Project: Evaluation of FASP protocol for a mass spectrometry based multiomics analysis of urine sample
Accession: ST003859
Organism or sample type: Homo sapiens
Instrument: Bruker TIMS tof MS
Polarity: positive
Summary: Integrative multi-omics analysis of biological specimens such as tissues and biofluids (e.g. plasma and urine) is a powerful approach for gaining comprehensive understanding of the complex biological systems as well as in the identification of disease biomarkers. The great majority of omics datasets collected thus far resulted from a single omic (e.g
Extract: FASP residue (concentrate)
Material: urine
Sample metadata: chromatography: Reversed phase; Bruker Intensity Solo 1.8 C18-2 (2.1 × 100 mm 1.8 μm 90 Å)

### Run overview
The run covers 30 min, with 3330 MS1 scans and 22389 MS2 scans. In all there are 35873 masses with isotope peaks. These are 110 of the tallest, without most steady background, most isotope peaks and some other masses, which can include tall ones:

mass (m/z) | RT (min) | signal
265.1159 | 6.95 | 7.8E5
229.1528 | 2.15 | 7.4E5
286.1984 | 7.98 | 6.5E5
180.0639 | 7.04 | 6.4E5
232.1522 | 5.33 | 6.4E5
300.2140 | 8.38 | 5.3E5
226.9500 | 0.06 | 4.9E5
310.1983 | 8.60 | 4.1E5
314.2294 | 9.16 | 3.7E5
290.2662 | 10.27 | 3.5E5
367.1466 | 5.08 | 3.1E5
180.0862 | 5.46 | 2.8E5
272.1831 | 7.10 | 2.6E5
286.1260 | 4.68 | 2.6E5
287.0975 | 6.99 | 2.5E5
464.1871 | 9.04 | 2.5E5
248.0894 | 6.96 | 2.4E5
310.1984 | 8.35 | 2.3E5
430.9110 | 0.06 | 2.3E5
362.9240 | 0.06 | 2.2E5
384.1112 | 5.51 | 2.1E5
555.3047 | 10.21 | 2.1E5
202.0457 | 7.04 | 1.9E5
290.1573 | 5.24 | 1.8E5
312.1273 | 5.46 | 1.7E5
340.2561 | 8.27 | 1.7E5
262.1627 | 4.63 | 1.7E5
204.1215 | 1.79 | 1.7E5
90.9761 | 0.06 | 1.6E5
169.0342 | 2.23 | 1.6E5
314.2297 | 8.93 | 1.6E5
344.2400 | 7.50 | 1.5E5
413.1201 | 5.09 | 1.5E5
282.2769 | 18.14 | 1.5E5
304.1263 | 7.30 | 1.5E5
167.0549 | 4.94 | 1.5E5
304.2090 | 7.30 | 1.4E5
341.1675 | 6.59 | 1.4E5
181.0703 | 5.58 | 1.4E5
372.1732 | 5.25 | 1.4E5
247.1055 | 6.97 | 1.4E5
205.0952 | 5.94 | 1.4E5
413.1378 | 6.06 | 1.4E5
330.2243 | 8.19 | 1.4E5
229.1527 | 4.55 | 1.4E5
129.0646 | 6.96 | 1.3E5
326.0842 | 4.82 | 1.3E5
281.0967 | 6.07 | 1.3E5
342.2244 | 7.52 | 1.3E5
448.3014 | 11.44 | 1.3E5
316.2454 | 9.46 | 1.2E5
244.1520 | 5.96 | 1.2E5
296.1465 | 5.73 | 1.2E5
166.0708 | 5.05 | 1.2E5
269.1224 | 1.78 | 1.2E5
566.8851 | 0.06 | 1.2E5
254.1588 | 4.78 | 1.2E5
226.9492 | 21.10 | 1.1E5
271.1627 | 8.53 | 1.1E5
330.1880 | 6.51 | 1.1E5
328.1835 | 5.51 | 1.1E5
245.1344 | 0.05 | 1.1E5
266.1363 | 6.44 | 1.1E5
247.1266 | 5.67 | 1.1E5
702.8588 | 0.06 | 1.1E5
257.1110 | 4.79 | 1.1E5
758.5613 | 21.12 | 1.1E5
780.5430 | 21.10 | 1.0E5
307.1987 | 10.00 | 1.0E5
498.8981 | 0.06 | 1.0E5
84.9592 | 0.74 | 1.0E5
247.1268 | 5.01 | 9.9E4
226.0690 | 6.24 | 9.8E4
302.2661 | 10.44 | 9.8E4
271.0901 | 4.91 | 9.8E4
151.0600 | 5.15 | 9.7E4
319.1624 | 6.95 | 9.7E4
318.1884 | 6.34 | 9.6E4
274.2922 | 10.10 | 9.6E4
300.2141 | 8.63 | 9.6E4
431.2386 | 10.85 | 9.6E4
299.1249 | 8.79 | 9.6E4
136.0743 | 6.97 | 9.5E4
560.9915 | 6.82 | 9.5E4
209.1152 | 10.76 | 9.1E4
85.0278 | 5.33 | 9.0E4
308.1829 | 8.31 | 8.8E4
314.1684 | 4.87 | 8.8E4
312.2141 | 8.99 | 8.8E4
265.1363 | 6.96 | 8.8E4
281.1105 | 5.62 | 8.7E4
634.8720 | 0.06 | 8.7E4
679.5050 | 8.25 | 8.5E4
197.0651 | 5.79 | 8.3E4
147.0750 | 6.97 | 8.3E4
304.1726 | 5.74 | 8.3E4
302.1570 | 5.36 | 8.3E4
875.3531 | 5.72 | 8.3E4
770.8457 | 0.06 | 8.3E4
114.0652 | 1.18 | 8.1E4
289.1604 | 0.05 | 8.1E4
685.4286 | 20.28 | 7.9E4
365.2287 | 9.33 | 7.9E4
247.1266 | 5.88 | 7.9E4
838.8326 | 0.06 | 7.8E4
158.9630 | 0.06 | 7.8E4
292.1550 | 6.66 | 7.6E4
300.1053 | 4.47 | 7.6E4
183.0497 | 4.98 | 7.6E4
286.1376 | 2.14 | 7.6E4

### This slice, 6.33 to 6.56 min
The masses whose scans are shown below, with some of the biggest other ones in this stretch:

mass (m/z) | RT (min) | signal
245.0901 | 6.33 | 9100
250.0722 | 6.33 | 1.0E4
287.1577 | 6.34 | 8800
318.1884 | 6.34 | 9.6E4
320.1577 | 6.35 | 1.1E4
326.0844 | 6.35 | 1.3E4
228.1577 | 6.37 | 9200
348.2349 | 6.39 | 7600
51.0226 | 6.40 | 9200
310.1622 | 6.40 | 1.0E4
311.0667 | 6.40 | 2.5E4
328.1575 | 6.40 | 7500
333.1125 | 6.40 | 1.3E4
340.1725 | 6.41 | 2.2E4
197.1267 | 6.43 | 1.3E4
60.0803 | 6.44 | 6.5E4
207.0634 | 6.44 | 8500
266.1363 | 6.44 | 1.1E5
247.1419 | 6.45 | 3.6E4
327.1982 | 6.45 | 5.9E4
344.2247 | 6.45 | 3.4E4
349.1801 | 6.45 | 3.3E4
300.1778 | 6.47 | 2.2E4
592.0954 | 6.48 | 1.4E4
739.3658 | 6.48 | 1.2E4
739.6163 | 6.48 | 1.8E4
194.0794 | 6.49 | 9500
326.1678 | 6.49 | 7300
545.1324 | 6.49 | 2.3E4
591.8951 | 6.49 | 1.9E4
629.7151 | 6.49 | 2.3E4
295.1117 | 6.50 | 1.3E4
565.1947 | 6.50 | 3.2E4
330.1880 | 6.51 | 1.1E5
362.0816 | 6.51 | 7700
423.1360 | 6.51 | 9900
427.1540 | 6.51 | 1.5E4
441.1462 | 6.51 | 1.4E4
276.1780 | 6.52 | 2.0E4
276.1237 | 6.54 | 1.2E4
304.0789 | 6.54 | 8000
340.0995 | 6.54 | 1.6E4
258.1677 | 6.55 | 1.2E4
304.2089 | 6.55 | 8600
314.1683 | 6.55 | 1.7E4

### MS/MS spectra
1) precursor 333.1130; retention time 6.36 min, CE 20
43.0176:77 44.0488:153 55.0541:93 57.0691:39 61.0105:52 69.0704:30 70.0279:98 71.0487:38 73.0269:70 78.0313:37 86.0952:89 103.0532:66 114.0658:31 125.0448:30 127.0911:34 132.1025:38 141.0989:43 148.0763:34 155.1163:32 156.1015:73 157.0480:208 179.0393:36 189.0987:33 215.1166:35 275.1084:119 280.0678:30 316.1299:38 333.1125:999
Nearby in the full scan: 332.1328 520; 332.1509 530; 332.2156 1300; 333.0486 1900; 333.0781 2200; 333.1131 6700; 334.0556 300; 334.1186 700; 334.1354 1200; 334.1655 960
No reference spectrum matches. No confident formula. Low-mass fragments fit 103.0532 C8H7+, 70.0279 C3H4NO+, 55.0541 C4H7+, 44.0488 C2H6N+, 43.0176 C2H3O+.

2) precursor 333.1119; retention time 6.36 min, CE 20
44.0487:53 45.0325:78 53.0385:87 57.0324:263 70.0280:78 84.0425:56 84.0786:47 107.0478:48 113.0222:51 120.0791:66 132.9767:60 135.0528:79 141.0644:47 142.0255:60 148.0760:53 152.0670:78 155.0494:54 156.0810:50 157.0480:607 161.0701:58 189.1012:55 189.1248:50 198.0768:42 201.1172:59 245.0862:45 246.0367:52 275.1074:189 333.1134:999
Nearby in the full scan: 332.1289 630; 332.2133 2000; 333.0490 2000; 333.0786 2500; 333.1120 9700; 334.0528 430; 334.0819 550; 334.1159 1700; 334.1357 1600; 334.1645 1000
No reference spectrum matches. No confident formula. Low-mass fragments fit 141.0644 C6H9N2O2+, 113.0222 C5H5O3+, 70.0280 C3H4NO+, 53.0385 C4H5+, 44.0487 C2H6N+.

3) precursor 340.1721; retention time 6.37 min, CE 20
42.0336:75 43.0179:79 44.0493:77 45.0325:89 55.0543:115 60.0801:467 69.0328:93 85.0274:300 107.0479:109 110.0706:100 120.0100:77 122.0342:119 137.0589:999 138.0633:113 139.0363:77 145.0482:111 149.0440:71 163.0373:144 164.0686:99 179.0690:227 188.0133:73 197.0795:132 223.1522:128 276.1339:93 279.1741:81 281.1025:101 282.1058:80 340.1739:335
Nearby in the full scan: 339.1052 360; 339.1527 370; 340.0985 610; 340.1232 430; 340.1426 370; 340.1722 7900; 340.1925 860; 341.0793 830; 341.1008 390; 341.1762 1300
Assigned product ions: 197.0795 C10H13O4+, 179.0690 C10H11O3+, 163.0373 C9H7O3+, 137.0589 C8H9O2+, 85.0274 C4H5O2+, 60.0801 C3H10N+. Best ion formula, uncertain: C17H26NO6+. Estimated probability 0.81.

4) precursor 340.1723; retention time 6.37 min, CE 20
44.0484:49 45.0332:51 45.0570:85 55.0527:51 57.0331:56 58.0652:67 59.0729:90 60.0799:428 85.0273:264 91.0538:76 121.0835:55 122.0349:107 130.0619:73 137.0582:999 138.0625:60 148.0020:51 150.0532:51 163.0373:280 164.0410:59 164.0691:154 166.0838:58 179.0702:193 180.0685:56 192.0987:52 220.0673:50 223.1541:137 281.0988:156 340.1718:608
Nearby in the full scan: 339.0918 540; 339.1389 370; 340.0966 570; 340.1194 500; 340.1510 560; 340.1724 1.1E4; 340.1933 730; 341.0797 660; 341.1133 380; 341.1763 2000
Fragments: 163.0373 C9H7O3+, 137.0582 C8H9O2+, 60.0799 C3H10N+. Best ion formula, uncertain: C17H26NO6+. Estimated probability 0.81.

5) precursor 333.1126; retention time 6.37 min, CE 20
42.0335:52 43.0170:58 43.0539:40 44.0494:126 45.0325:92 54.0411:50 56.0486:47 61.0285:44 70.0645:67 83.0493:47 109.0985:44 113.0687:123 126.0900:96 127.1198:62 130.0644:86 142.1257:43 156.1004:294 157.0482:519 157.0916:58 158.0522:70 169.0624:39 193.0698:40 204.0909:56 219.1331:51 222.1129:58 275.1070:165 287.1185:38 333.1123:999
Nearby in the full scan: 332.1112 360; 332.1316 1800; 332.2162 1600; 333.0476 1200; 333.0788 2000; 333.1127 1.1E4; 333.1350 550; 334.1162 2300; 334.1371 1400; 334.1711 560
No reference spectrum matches. No confident formula. Low-mass fragments fit 157.0482 C7H9O4+, 130.0644 C9H8N+, 126.0900 C7H12NO+, 70.0645 C4H8N+, 44.0494 C2H6N+. Commonly read as 130.0644 (indole methylene), though other structures fit.

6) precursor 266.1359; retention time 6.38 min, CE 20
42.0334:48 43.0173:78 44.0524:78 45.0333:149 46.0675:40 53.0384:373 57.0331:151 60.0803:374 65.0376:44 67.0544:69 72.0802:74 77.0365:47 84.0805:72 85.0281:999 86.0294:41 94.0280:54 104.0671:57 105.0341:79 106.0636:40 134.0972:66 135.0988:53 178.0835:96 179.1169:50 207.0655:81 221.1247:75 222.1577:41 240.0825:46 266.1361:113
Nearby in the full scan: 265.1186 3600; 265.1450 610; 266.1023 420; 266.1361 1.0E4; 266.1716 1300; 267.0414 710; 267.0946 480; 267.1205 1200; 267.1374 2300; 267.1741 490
Assigned product ions: 85.0281 C4H5O2+, 60.0803 C3H10N+, 53.0384 C4H5+. Best ion formula, uncertain: C14H20NO4+. Estimated probability 0.81.

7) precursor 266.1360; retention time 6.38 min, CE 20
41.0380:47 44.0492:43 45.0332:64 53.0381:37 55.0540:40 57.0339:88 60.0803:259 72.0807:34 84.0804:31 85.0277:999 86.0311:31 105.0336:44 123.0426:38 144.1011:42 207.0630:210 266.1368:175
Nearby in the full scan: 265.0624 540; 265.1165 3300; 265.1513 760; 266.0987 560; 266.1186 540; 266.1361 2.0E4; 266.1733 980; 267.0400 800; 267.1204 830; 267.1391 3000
Peaks explained: 85.0277 C4H5O2+, 60.0803 C3H10N+. The ion is C14H20NO4+. Estimated probability 0.99.

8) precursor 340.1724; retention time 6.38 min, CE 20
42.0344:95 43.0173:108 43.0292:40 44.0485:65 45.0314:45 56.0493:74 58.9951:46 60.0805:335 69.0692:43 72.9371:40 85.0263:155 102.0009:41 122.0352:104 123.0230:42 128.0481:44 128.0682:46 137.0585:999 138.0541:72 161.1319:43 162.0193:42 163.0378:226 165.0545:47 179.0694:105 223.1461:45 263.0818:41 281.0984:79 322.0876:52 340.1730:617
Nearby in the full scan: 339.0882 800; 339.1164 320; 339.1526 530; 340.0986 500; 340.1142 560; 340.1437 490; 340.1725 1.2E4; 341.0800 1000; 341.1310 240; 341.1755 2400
Assigned product ions: 163.0378 C9H7O3+, 137.0585 C8H9O2+, 60.0805 C3H10N+, 43.0173 C2H3O+. Best ion formula, uncertain: C17H26NO6+. Estimated probability 0.79.

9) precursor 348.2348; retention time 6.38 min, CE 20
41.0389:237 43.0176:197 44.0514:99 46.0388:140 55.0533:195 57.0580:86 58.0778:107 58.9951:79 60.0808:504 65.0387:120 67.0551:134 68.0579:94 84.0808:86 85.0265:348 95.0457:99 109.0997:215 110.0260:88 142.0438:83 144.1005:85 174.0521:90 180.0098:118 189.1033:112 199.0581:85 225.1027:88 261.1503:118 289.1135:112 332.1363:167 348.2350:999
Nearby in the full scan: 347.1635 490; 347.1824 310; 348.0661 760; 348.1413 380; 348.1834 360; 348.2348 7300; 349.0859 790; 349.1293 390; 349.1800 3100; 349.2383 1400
Fragment formulas: 109.0997 C8H13+, 60.0808 C3H10N+, 41.0389 C3H5+. Lipid: CAR 10:0;O2 (C17H33NO6, [M+H]+). The places of the oxygens and of any double bond are not determined.

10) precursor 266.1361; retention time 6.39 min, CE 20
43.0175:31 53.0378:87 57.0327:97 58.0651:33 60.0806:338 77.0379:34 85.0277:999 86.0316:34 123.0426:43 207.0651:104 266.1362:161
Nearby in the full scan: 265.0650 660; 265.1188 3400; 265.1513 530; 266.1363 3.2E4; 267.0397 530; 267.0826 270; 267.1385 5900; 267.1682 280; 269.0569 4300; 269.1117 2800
Assigned product ions: 123.0426 C7H7O2+, 85.0277 C4H5O2+, 60.0806 C3H10N+, 57.0327 C3H5O+, 53.0378 C4H5+. The ion is C14H20NO4+. Estimated probability 0.99.

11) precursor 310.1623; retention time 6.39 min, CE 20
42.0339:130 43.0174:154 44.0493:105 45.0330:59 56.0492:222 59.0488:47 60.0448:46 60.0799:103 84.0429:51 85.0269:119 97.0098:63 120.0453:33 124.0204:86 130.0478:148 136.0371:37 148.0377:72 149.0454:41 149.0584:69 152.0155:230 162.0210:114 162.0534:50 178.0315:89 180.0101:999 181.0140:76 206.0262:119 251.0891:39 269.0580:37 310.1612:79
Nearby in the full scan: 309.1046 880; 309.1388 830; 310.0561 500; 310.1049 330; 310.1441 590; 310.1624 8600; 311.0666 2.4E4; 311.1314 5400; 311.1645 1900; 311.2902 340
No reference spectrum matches. No confident formula. Low-mass fragments fit 60.0799 C3H10N+, 56.0492 C3H6N+, 44.0493 C2H6N+, 43.0174 C2H3O+, 42.0339 C2H4N+.

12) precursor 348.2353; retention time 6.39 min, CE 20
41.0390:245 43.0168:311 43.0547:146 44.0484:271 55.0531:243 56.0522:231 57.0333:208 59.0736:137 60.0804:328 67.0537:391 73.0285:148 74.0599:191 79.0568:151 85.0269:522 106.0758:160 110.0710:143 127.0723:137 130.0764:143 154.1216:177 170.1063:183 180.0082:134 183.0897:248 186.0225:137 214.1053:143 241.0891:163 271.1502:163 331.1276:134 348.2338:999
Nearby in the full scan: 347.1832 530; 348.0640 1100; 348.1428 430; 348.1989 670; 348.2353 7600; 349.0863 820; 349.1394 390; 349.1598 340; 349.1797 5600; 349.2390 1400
Fragment formulas: 85.0269 C4H5O2+, 67.0537 C5H7+, 60.0804 C3H10N+. Lipid: CAR 10:0;O2 (C17H33NO6, [M+H]+). The places of the oxygens and of any double bond are not determined.

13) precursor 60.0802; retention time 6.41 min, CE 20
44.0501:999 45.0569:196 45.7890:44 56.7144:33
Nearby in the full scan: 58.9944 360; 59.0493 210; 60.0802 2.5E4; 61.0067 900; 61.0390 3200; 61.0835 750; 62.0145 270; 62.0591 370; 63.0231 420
Appears at about the same time as scan 6, whose fragments include this mass, so it may be a piece formed before the scan. Without that clue: The ion is C3H10N+. A better scan would help confirm this. Estimated probability 0.98.
Chance of each structure for C3H9N [M+H]+:
- Trimethylamine, CN(C)C 14%
- Isopropylamine, CC(C)N 13%
- Ethylmethylamine, CCNC 7%
- Propylamine, CCCN 4%
- not listed 62%

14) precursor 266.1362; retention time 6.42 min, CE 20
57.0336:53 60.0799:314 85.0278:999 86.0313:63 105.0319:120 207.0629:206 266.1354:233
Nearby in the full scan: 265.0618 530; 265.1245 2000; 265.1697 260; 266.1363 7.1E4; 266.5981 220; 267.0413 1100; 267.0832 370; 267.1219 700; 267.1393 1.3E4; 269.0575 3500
Fragment formulas: 207.0629 C11H11O4+, 105.0319 C7H5O+, 85.0278 C4H5O2+, 60.0799 C3H10N+. The ion is C14H20NO4+. Estimated probability 0.99.

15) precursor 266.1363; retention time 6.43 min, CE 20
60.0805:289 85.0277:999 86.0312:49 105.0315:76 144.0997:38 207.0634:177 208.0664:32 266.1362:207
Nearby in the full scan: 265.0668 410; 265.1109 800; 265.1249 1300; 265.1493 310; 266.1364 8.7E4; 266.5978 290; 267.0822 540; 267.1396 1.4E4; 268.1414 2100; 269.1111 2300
Assigned product ions: 207.0634 C11H11O4+, 85.0277 C4H5O2+, 60.0805 C3H10N+. The ion is C14H20NO4+. Estimated probability 0.99.

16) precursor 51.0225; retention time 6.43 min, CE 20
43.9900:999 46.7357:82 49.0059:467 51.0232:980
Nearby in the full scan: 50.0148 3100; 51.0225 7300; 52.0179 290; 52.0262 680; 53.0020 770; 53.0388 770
The ion is C4H3+. Possibly formed in the source.

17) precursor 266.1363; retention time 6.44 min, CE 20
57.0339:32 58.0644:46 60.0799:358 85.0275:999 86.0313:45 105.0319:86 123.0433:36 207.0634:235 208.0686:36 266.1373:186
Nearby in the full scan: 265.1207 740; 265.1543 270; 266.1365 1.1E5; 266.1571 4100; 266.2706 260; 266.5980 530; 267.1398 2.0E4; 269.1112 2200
Peaks explained: 85.0275 C4H5O2+, 60.0799 C3H10N+. The ion is C14H20NO4+. Estimated probability 0.99.

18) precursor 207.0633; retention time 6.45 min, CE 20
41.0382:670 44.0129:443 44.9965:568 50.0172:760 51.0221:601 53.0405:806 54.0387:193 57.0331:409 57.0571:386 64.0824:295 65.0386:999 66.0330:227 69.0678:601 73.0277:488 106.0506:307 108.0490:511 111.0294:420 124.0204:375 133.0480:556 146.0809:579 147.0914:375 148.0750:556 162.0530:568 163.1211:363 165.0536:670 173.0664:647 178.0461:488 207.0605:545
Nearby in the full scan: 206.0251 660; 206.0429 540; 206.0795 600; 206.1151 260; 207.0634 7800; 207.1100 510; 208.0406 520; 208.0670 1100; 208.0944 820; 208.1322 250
Appears at about the same time as scan 7, whose fragments include this mass, so it may be a piece broken off in the ion source. Without that clue: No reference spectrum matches. No confident formula. Neutral losses: C2H2O to 165.0536. Low-mass fragments fit 73.0277 C3H5O2+, 65.0386 C5H5+, 57.0331 C3H5O+, 51.0221 C4H3+, 41.0382 C3H5+.

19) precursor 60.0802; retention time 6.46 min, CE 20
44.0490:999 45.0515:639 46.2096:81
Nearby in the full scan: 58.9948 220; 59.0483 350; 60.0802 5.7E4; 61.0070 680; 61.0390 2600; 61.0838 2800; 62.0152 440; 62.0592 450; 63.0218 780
Appears at about the same time as scan 6, which has this ion among its fragments, so it may be a piece broken off in the ion source. Going by this scan only: The ion is C3H10N+. A better scan would help confirm this. Estimated probability 0.98.
Chance of each structure for C3H9N [M+H]+:
- Trimethylamine, CN(C)C 14%
- Isopropylamine, CC(C)N 13%
- Ethylmethylamine, CCNC 7%
- Propylamine, CCCN 4%
- not listed 62%

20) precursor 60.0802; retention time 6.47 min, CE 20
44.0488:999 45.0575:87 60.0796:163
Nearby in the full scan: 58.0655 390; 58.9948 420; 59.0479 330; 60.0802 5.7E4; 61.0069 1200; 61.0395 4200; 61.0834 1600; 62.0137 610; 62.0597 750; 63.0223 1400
Appears at about the same time as scan 6, whose fragments include this mass, so it may be a piece formed before the scan. Going by this scan only: The ion is C3H10N+. A better scan would help confirm this. Estimated probability 0.98.
Chance of each structure for C3H9N [M+H]+:
- Trimethylamine, CN(C)C 14%
- Isopropylamine, CC(C)N 13%
- Ethylmethylamine, CCNC 7%
- Propylamine, CCCN 4%
- not listed 62%

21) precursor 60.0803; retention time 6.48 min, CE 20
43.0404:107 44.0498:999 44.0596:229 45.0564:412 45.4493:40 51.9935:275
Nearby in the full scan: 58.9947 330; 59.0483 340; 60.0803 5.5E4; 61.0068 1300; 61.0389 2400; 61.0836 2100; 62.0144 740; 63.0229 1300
Comes out with scan 6, whose fragments include this mass, so it may be a piece broken off in the ion source. Without that clue: Tentatively Trimethylamine, CN(C)C or a related isomer (C3H9N, [M+H]+). Estimated probability 0.63. Likely class: Organonitrogen compounds.
Chance of each structure for C3H9N [M+H]+:
- Trimethylamine, CN(C)C 20%
- Isopropylamine, CC(C)N 5%
- not listed 75%

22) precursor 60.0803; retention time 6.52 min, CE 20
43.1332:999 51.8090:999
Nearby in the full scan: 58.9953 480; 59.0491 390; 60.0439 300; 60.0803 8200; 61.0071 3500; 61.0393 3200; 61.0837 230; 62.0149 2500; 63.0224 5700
Appears at about the same time as scan 6, which has this ion among its fragments, so it may be a piece formed before the scan. From this scan alone: The ion is C3H10N+. Possibly formed in the source. Some main peaks are unassigned, so the spectrum may be mixed.

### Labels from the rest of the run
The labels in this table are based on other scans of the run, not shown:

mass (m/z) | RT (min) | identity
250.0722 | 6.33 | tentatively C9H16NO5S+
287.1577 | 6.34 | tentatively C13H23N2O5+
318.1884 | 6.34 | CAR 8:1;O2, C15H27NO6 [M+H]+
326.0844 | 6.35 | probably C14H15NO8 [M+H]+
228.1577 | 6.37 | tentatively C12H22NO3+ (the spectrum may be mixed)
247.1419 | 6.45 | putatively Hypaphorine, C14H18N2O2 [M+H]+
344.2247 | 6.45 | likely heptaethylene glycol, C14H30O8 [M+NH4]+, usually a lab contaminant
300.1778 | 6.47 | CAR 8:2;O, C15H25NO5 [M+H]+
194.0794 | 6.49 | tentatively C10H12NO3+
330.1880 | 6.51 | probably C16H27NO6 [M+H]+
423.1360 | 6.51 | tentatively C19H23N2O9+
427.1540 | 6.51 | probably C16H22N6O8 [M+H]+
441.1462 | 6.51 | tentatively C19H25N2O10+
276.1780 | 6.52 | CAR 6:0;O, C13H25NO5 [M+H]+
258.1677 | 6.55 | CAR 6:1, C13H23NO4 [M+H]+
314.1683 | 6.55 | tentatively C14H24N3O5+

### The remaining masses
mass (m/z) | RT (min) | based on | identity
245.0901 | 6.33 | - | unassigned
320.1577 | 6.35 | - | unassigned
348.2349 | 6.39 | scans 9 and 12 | CAR 10:0;O2, C17H33NO6 [M+H]+
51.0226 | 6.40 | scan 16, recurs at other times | probably C4H3+ (perhaps background, or a peak's tail)
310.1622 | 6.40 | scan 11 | unassigned
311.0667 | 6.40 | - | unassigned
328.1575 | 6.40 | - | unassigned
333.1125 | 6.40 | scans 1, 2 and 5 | unassigned
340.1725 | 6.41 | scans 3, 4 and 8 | tentatively C17H26NO6+
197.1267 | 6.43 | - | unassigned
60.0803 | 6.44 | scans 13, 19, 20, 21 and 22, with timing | tentatively Trimethylamine or an isomer, C3H9N [M+H]+, though it may just be an in-source fragment of the molecule that gives 266.1363 (tentatively C14H20NO4+)
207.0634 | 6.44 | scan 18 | unassigned
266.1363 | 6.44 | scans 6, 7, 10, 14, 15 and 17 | tentatively C14H20NO4+
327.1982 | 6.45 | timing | probably [M+H]+ of the molecule that gives 344.2247 (likely heptaethylene glycol), usually a lab contaminant
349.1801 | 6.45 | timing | probably [M+Na]+ of the molecule that gives 344.2247 (likely heptaethylene glycol), usually a lab contaminant
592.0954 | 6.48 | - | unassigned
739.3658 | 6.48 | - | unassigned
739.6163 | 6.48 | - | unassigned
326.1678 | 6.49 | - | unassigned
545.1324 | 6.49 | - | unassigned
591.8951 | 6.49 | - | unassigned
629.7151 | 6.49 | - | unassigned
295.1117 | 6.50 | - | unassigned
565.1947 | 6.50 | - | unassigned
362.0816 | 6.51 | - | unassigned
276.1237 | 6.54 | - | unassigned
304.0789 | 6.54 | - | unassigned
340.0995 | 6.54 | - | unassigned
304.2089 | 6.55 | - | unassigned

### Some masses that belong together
- At 6.45 min, 3 masses probably come from one molecule, likely heptaethylene glycol (C14H30O8), usually a lab contaminant: 344.2247 [M+NH4]+, 327.1982 [M+H]+ and 349.1801 [M+Na]+.